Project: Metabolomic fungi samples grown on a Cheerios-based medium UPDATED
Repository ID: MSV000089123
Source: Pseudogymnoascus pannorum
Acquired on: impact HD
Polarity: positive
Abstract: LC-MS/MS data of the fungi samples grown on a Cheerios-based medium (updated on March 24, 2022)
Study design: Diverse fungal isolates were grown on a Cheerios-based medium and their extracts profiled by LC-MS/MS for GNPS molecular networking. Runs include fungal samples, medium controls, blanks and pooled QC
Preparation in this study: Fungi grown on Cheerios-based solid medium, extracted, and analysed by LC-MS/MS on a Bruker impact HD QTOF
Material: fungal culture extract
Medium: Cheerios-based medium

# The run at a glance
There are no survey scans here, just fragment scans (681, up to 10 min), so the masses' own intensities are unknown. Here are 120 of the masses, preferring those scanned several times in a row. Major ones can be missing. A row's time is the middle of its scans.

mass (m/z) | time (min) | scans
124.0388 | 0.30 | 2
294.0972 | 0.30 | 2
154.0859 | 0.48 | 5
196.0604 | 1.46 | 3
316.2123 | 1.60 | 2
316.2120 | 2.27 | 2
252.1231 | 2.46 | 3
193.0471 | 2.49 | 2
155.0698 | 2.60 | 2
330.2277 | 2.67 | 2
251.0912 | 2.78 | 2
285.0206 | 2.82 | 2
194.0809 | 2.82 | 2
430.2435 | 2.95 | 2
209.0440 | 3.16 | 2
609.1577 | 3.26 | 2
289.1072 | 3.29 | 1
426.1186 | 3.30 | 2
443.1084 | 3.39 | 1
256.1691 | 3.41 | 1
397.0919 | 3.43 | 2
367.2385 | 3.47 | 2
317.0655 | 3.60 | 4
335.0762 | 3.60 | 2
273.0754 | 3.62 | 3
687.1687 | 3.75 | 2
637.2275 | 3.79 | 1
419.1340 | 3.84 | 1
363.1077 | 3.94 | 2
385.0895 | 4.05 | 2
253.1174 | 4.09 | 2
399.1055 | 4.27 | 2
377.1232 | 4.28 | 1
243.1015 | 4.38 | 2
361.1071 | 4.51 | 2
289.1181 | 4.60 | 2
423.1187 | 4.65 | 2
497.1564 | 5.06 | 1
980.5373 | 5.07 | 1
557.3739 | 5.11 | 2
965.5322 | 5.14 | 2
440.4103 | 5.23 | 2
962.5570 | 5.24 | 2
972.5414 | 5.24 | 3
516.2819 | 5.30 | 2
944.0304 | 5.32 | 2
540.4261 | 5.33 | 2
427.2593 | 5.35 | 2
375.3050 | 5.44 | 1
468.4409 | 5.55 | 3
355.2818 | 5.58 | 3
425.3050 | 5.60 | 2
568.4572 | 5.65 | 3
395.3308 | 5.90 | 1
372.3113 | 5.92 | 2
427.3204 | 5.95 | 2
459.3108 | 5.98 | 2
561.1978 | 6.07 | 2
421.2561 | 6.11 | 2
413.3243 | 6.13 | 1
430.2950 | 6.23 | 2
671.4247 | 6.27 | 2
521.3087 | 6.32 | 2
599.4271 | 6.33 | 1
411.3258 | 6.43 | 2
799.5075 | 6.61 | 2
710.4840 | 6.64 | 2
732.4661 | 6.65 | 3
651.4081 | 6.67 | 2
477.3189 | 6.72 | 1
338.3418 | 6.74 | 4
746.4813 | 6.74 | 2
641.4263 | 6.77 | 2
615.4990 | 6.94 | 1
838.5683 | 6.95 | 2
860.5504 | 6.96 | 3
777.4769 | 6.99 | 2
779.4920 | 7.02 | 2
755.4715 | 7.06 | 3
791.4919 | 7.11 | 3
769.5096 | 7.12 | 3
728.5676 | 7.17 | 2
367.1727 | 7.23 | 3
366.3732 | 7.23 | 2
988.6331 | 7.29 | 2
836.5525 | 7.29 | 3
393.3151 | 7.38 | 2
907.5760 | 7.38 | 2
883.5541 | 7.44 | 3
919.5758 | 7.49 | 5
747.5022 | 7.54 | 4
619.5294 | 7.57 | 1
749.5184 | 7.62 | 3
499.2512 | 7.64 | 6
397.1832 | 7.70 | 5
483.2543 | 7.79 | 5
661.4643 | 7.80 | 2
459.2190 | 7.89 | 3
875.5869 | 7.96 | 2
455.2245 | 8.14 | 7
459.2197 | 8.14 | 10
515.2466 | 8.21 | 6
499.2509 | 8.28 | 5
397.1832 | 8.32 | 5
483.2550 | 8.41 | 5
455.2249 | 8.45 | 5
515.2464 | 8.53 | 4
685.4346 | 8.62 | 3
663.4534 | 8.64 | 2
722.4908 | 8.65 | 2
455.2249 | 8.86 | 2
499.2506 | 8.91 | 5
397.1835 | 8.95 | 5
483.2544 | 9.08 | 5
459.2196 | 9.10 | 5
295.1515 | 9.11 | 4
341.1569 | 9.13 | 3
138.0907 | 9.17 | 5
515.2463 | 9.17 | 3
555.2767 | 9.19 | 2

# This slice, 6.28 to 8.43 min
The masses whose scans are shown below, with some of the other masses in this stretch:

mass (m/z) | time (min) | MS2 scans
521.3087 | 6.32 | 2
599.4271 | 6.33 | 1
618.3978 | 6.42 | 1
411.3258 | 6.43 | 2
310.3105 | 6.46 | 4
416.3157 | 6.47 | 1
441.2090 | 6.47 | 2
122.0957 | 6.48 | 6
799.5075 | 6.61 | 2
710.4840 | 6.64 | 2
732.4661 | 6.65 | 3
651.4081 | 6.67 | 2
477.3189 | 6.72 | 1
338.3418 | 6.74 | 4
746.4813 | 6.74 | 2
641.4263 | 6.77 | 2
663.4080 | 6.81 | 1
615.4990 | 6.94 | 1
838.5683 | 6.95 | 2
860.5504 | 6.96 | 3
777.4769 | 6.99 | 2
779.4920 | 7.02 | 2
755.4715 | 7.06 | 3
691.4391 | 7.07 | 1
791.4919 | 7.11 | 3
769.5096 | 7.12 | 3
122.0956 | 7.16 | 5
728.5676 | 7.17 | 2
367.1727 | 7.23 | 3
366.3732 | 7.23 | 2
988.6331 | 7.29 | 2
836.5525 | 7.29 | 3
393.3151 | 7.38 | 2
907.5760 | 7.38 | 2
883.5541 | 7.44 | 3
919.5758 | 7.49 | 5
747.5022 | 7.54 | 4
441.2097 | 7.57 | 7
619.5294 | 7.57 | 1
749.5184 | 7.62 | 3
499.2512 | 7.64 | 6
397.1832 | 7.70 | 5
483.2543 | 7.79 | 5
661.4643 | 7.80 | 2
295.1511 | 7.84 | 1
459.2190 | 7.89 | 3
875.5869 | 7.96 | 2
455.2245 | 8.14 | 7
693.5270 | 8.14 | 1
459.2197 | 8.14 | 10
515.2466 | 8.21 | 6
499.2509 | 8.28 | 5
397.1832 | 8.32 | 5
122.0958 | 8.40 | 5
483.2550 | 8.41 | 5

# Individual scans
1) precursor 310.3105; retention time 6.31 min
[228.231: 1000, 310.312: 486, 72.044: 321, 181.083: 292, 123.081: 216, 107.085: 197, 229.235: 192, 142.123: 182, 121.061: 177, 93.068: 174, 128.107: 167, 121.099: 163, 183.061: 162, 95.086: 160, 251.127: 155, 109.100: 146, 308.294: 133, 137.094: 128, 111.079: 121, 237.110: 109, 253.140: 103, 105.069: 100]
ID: Tentative composition C20H40NO+.
Annotated peaks: 72.044 C3H6NO+; 95.086 C7H11+; 105.069 C8H9+; 107.085 C8H11+; 109.100 C8H13+; 128.107 C7H14NO+; 142.123 C8H16NO+; 228.231 C14H30NO+; 310.312 C20H40NO+ precursor

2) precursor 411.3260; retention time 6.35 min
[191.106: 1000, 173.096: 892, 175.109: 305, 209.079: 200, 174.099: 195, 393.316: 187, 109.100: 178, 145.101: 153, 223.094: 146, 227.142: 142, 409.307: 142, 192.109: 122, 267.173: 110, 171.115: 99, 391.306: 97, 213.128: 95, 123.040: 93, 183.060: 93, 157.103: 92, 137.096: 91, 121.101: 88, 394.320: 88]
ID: Ion formula C28H43O2+; adduct and structure open. This scan alone may not settle the call.
Annotated peaks: 109.100 C8H13+; 121.101 C9H13+; 137.096 C9H13O+; 145.101 C11H13+; 173.096 C12H13O+; 191.106 C12H15O2+; 227.142 C16H19O+; 267.173 C19H23O+

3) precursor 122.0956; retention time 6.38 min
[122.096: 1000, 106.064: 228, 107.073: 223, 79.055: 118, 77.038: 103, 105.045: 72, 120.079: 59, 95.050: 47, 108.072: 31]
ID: Tentative composition C8H12N+. This scan alone may not settle the call.
Annotated peaks: 77.038 C6H5+; 79.055 C6H7+; 106.064 C7H8N+; 107.073 C7H9N+•; 122.096 C8H12N+ precursor
Candidates for C8H11N [M+H]+, with the chance of each: 2,4,6-Trimethylpyridine, Cc1cc(C)nc(C)c1: 21%; none of these: 79%

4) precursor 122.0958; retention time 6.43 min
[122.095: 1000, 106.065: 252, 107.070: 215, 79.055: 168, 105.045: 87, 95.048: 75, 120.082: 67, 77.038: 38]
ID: Tentative composition C8H12N+. This scan alone may not settle the call.
Annotated peaks: 77.038 C6H5+; 79.055 C6H7+; 106.065 C7H8N+; 122.095 C8H12N+ precursor
Candidates for C8H11N [M+H]+, with the chance of each: 2,4,6-Trimethylpyridine, Cc1cc(C)nc(C)c1: 21%; none of these: 79%

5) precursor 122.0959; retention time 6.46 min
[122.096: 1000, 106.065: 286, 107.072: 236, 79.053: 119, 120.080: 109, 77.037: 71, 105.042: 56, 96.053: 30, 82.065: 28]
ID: C8H12N+; most likely C8H11N as [M+H]+. No structure assigned.
Annotated peaks: 79.053 C6H7+; 82.065 C5H8N+; 106.065 C7H8N+; 107.072 C7H9N+•; 122.096 C8H12N+ precursor
Candidates for C8H11N [M+H]+, with the chance of each: 2,4,6-Trimethylpyridine, Cc1cc(C)nc(C)c1: 21%; 3,5-Xylidine, Cc1cc(C)cc(N)c1: 4%; 2,3-Xylidine, Cc1cccc(N)c1C: 3%; 2,4-Dimethylaniline, Cc1ccc(N)c(C)c1: 3%; none of these: 69%

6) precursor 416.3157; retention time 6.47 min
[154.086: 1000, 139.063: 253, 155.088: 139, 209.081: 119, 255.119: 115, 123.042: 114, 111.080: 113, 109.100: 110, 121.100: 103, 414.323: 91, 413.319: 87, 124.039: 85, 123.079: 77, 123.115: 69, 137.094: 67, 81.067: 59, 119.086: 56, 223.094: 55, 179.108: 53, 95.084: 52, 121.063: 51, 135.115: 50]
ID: C26H42NO3+; most likely C26H41NO3 as [M+H]+. No structure assigned.
Annotated peaks: 109.100 C8H13+; 111.080 C7H11O+; 119.086 C9H11+; 121.063 C8H9O+; 124.039 C6H6NO2+; 154.086 C8H12NO2+

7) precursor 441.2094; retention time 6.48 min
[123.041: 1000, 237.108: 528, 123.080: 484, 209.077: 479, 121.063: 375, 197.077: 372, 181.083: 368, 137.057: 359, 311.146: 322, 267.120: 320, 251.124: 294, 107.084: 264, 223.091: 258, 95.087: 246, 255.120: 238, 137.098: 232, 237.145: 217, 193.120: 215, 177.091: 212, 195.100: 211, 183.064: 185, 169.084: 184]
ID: C20H34NaO9+; most likely C20H34O9 as [M+Na]+. No structure assigned. This scan alone may not settle the call.
Annotated peaks: 107.084 C8H11+; 121.063 C6H10NaO+; 137.057 C6H10NaO2+; 177.091 C11H13O2+; 181.083 C8H14NaO3+; 183.064 C9H11O4+; 197.077 C8H14NaO4+; 209.077 C9H14NaO4+; 237.108 C11H18NaO4+; 237.145 C12H22NaO3+; 251.124 C12H20NaO4+; 267.120 C12H20NaO5+; 311.146 C14H24NaO6+

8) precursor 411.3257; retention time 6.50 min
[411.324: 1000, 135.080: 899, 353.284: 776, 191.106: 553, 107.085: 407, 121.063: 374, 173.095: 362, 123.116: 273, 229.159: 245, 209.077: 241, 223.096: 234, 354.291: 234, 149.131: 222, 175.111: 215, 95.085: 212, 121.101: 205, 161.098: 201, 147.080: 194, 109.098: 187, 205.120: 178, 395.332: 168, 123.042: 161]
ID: Ion formula C28H43O2+; adduct and structure open.
Annotated peaks: 95.085 C7H11+; 107.085 C8H11+; 121.063 C8H9O+; 121.101 C9H13+; 123.116 C9H15+; 135.080 C9H11O+; 147.080 C10H11O+; 149.131 C11H17+; 173.095 C12H13O+; 175.111 C12H15O+; 191.106 C12H15O2+; 229.159 C16H21O+; 353.284 C25H37O+; 354.291 C25H38O+•; 411.324 C28H43O2+ precursor

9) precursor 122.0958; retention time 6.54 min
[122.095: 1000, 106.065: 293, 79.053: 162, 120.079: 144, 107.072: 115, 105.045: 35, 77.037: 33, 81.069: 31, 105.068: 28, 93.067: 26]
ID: C8H12N+; most likely C8H11N as [M+H]+. No structure assigned.
Annotated peaks: 79.053 C6H7+; 81.069 C6H9+; 106.065 C7H8N+; 107.072 C7H9N+•; 122.095 C8H12N+ precursor
Candidates for C8H11N [M+H]+, with the chance of each: 2,4,6-Trimethylpyridine, Cc1cc(C)nc(C)c1: 21%; 3,5-Xylidine, Cc1cc(C)cc(N)c1: 4%; 2,3-Xylidine, Cc1cccc(N)c1C: 3%; 2,4-Dimethylaniline, Cc1ccc(N)c(C)c1: 3%; none of these: 69%

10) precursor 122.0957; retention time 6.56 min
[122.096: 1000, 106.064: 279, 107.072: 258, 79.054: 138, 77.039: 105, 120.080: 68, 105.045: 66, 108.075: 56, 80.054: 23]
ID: C8H12N+; most likely C8H11N as [M+H]+. No structure assigned.
Annotated peaks: 77.039 C6H5+; 79.054 C6H7+; 106.064 C7H8N+; 107.072 C7H9N+•; 122.096 C8H12N+ precursor
Candidates for C8H11N [M+H]+, with the chance of each: 2,4,6-Trimethylpyridine, Cc1cc(C)nc(C)c1: 21%; 3,5-Xylidine, Cc1cc(C)cc(N)c1: 4%; 2,3-Xylidine, Cc1cccc(N)c1C: 3%; 2,4-Dimethylaniline, Cc1ccc(N)c(C)c1: 3%; none of these: 69%

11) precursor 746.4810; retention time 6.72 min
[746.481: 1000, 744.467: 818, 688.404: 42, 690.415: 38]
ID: Candidate ion formulas, none certain: C40H69NNaO10+ 0.30. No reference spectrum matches.

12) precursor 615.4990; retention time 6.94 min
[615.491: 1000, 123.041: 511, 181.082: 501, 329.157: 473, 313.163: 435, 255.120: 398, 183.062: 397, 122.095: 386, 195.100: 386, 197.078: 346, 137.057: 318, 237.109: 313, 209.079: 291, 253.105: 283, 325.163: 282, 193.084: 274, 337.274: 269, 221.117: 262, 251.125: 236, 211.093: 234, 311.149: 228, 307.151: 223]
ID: Formula: undetermined. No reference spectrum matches.

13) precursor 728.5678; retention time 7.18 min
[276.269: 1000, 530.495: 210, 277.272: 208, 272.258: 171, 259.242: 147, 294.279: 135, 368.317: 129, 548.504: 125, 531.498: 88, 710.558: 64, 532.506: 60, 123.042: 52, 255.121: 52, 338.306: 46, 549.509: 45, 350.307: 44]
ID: [M+H]+ of HexCer 35:2;O3, C41H77NO9.
Annotated peaks: 255.121 C13H19O5+; 259.242 C19H31+; 272.258 C16H34NO2+; 276.269 C19H34N+; 294.279 C19H36NO+; 338.306 C21H40NO2+; 532.506 C35H66NO2+; 548.504 C35H66NO3+

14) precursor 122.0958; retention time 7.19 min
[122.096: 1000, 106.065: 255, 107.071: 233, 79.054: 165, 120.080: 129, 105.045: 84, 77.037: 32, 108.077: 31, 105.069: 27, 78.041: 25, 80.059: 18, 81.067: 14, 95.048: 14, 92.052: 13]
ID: Tentative composition C8H12N+. This scan alone may not settle the call.

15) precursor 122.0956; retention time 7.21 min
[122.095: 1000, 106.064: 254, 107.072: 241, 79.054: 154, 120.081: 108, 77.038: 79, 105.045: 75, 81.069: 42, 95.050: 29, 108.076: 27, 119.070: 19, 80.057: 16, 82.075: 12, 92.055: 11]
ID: Ion formula C8H12N+; adduct and structure open.
Annotated peaks: 77.038 C6H5+; 79.054 C6H7+; 81.069 C6H9+; 106.064 C7H8N+; 107.072 C7H9N+•; 122.095 C8H12N+ precursor

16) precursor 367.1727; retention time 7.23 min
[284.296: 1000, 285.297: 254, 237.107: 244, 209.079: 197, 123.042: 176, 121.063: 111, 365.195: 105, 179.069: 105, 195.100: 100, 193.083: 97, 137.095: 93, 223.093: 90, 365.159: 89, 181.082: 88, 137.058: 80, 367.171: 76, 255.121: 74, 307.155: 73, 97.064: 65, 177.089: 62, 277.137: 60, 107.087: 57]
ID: Tentative composition C17H28NaO7+. This spectrum alone may not be enough to confirm it. Much of the strong signal is not assigned to this ion.

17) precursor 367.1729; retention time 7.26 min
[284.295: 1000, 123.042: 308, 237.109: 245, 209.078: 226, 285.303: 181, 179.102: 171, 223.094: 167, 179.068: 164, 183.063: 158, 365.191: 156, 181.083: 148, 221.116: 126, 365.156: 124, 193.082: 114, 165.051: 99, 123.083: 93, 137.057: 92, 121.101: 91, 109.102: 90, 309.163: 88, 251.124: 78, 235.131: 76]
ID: Tentative composition C17H28NaO7+. This spectrum alone may not be enough to confirm it.

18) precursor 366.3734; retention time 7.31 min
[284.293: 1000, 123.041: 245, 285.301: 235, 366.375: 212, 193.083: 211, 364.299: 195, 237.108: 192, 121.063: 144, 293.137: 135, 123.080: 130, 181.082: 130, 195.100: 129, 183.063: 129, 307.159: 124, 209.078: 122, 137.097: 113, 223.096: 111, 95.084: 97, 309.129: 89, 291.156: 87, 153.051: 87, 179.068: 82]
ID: Tentative composition C24H48NO+.

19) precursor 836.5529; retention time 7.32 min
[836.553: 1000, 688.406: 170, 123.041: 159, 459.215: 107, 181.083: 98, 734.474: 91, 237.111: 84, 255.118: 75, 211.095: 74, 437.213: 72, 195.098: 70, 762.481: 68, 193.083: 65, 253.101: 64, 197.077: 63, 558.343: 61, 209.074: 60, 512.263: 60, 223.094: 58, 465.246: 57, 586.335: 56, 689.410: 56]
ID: Formula: undetermined. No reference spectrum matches.

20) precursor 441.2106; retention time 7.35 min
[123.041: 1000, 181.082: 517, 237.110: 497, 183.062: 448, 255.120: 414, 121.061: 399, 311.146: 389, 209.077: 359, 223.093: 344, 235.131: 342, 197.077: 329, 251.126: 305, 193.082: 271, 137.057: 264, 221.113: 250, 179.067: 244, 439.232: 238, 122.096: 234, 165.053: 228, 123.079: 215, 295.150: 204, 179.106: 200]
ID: C20H34NaO9+; most likely C20H34O9 as [M+Na]+. No structure assigned. This scan alone may not settle the call.
Annotated peaks: 121.061 C6H10NaO+; 137.057 C6H10NaO2+; 165.053 C7H10NaO3+; 179.067 C8H12NaO3+; 179.106 C11H15O2+; 181.082 C8H14NaO3+; 183.062 C7H12NaO4+; 197.077 C8H14NaO4+; 209.077 C9H14NaO4+; 221.113 C11H18NaO3+; 223.093 C10H16NaO4+; 235.131 C14H19O3+; 237.110 C13H17O4+; 251.126 C14H19O4+; 255.120 C11H20NaO5+; 295.150 C14H24NaO5+; 311.146 C14H24NaO6+

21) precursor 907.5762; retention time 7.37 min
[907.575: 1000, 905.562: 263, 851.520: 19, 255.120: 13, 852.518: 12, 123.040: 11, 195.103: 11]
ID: Tentative composition C48H84NaO14+. This scan alone may not settle the call.

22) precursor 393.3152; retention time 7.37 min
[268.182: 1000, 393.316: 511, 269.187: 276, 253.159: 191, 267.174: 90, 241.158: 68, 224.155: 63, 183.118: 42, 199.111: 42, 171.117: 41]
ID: C28H41O+; most likely C28H40O as [M+H]+. No structure assigned. This scan alone may not settle the call.
Annotated peaks: 199.111 C14H15O+; 241.158 C17H21O+; 253.159 C18H21O+; 267.174 C19H23O+; 268.182 C19H24O+•; 393.316 C28H41O+ precursor

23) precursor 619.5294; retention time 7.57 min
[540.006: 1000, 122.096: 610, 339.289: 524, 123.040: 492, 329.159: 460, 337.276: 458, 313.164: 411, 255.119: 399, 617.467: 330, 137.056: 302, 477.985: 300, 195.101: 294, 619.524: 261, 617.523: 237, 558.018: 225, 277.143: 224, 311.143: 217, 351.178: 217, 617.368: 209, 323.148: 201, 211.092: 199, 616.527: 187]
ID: Tentative composition C39H71O5+. Much of the strong signal is not assigned to this ion.

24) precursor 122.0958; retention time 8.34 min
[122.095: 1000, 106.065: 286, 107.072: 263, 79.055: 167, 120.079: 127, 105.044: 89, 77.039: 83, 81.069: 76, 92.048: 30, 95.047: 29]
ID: Ion formula C8H12N+; adduct and structure open.
Annotated peaks: 77.039 C6H5+; 79.055 C6H7+; 81.069 C6H9+; 106.065 C7H8N+; 107.072 C7H9N+•; 122.095 C8H12N+ precursor

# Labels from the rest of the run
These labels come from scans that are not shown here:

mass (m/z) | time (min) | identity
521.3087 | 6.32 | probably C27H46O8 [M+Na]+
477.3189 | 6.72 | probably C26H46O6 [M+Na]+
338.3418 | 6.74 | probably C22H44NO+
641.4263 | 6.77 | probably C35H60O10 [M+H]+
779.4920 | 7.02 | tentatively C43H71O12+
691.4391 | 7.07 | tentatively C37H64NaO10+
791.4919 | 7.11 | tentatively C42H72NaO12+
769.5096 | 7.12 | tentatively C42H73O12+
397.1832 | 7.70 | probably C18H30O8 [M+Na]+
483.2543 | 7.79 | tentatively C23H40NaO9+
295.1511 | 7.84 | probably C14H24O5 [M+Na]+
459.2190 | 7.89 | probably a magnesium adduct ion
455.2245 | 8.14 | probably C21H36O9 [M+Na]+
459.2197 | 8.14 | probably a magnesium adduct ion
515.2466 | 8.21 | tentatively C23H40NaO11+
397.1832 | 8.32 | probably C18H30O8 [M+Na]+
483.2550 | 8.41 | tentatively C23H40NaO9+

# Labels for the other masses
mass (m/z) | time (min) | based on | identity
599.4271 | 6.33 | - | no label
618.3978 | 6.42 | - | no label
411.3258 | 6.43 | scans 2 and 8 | probably C28H43O2+
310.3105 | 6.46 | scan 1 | tentatively C20H40NO+
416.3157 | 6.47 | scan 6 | probably C26H41NO3 [M+H]+
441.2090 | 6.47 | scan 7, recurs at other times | probably C20H34O9 [M+Na]+ (perhaps background, or a peak's tail)
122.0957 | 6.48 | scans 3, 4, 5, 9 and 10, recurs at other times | probably C8H11N [M+H]+ (perhaps background, or a peak's tail)
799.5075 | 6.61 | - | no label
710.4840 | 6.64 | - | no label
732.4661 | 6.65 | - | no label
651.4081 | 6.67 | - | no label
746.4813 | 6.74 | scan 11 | no label
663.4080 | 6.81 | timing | probably [M+Na]+ of the molecule that gives 641.4263 (C35H60O10)
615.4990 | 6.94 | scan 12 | no label
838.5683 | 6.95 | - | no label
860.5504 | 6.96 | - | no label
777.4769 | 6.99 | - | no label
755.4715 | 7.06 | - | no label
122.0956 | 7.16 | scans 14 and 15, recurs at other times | tentatively C8H12N+ (perhaps background, or a peak's tail)
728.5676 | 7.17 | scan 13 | HexCer 35:2;O3, C41H77NO9 [M+H]+
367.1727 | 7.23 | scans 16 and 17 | tentatively C17H28NaO7+ (the spectrum may be mixed)
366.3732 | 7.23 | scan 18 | tentatively C24H48NO+
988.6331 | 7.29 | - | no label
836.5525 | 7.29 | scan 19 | no label
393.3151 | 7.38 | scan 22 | probably C28H40O [M+H]+
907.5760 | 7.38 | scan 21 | tentatively C48H84NaO14+
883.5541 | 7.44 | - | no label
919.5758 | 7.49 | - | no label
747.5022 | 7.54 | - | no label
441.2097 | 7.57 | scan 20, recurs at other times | probably C20H34O9 [M+Na]+ (perhaps background, or a peak's tail)
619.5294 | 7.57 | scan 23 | tentatively C39H71O5+ (the spectrum may be mixed)
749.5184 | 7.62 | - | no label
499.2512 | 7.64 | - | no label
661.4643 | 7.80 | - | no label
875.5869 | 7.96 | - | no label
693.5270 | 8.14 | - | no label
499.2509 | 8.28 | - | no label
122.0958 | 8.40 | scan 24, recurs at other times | C8H12N+ (perhaps background, or a peak's tail)

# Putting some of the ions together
- At 6.77 min, 2 masses probably come from one molecule, C35H60O10: 641.4263 [M+H]+ and 663.4080 [M+Na]+.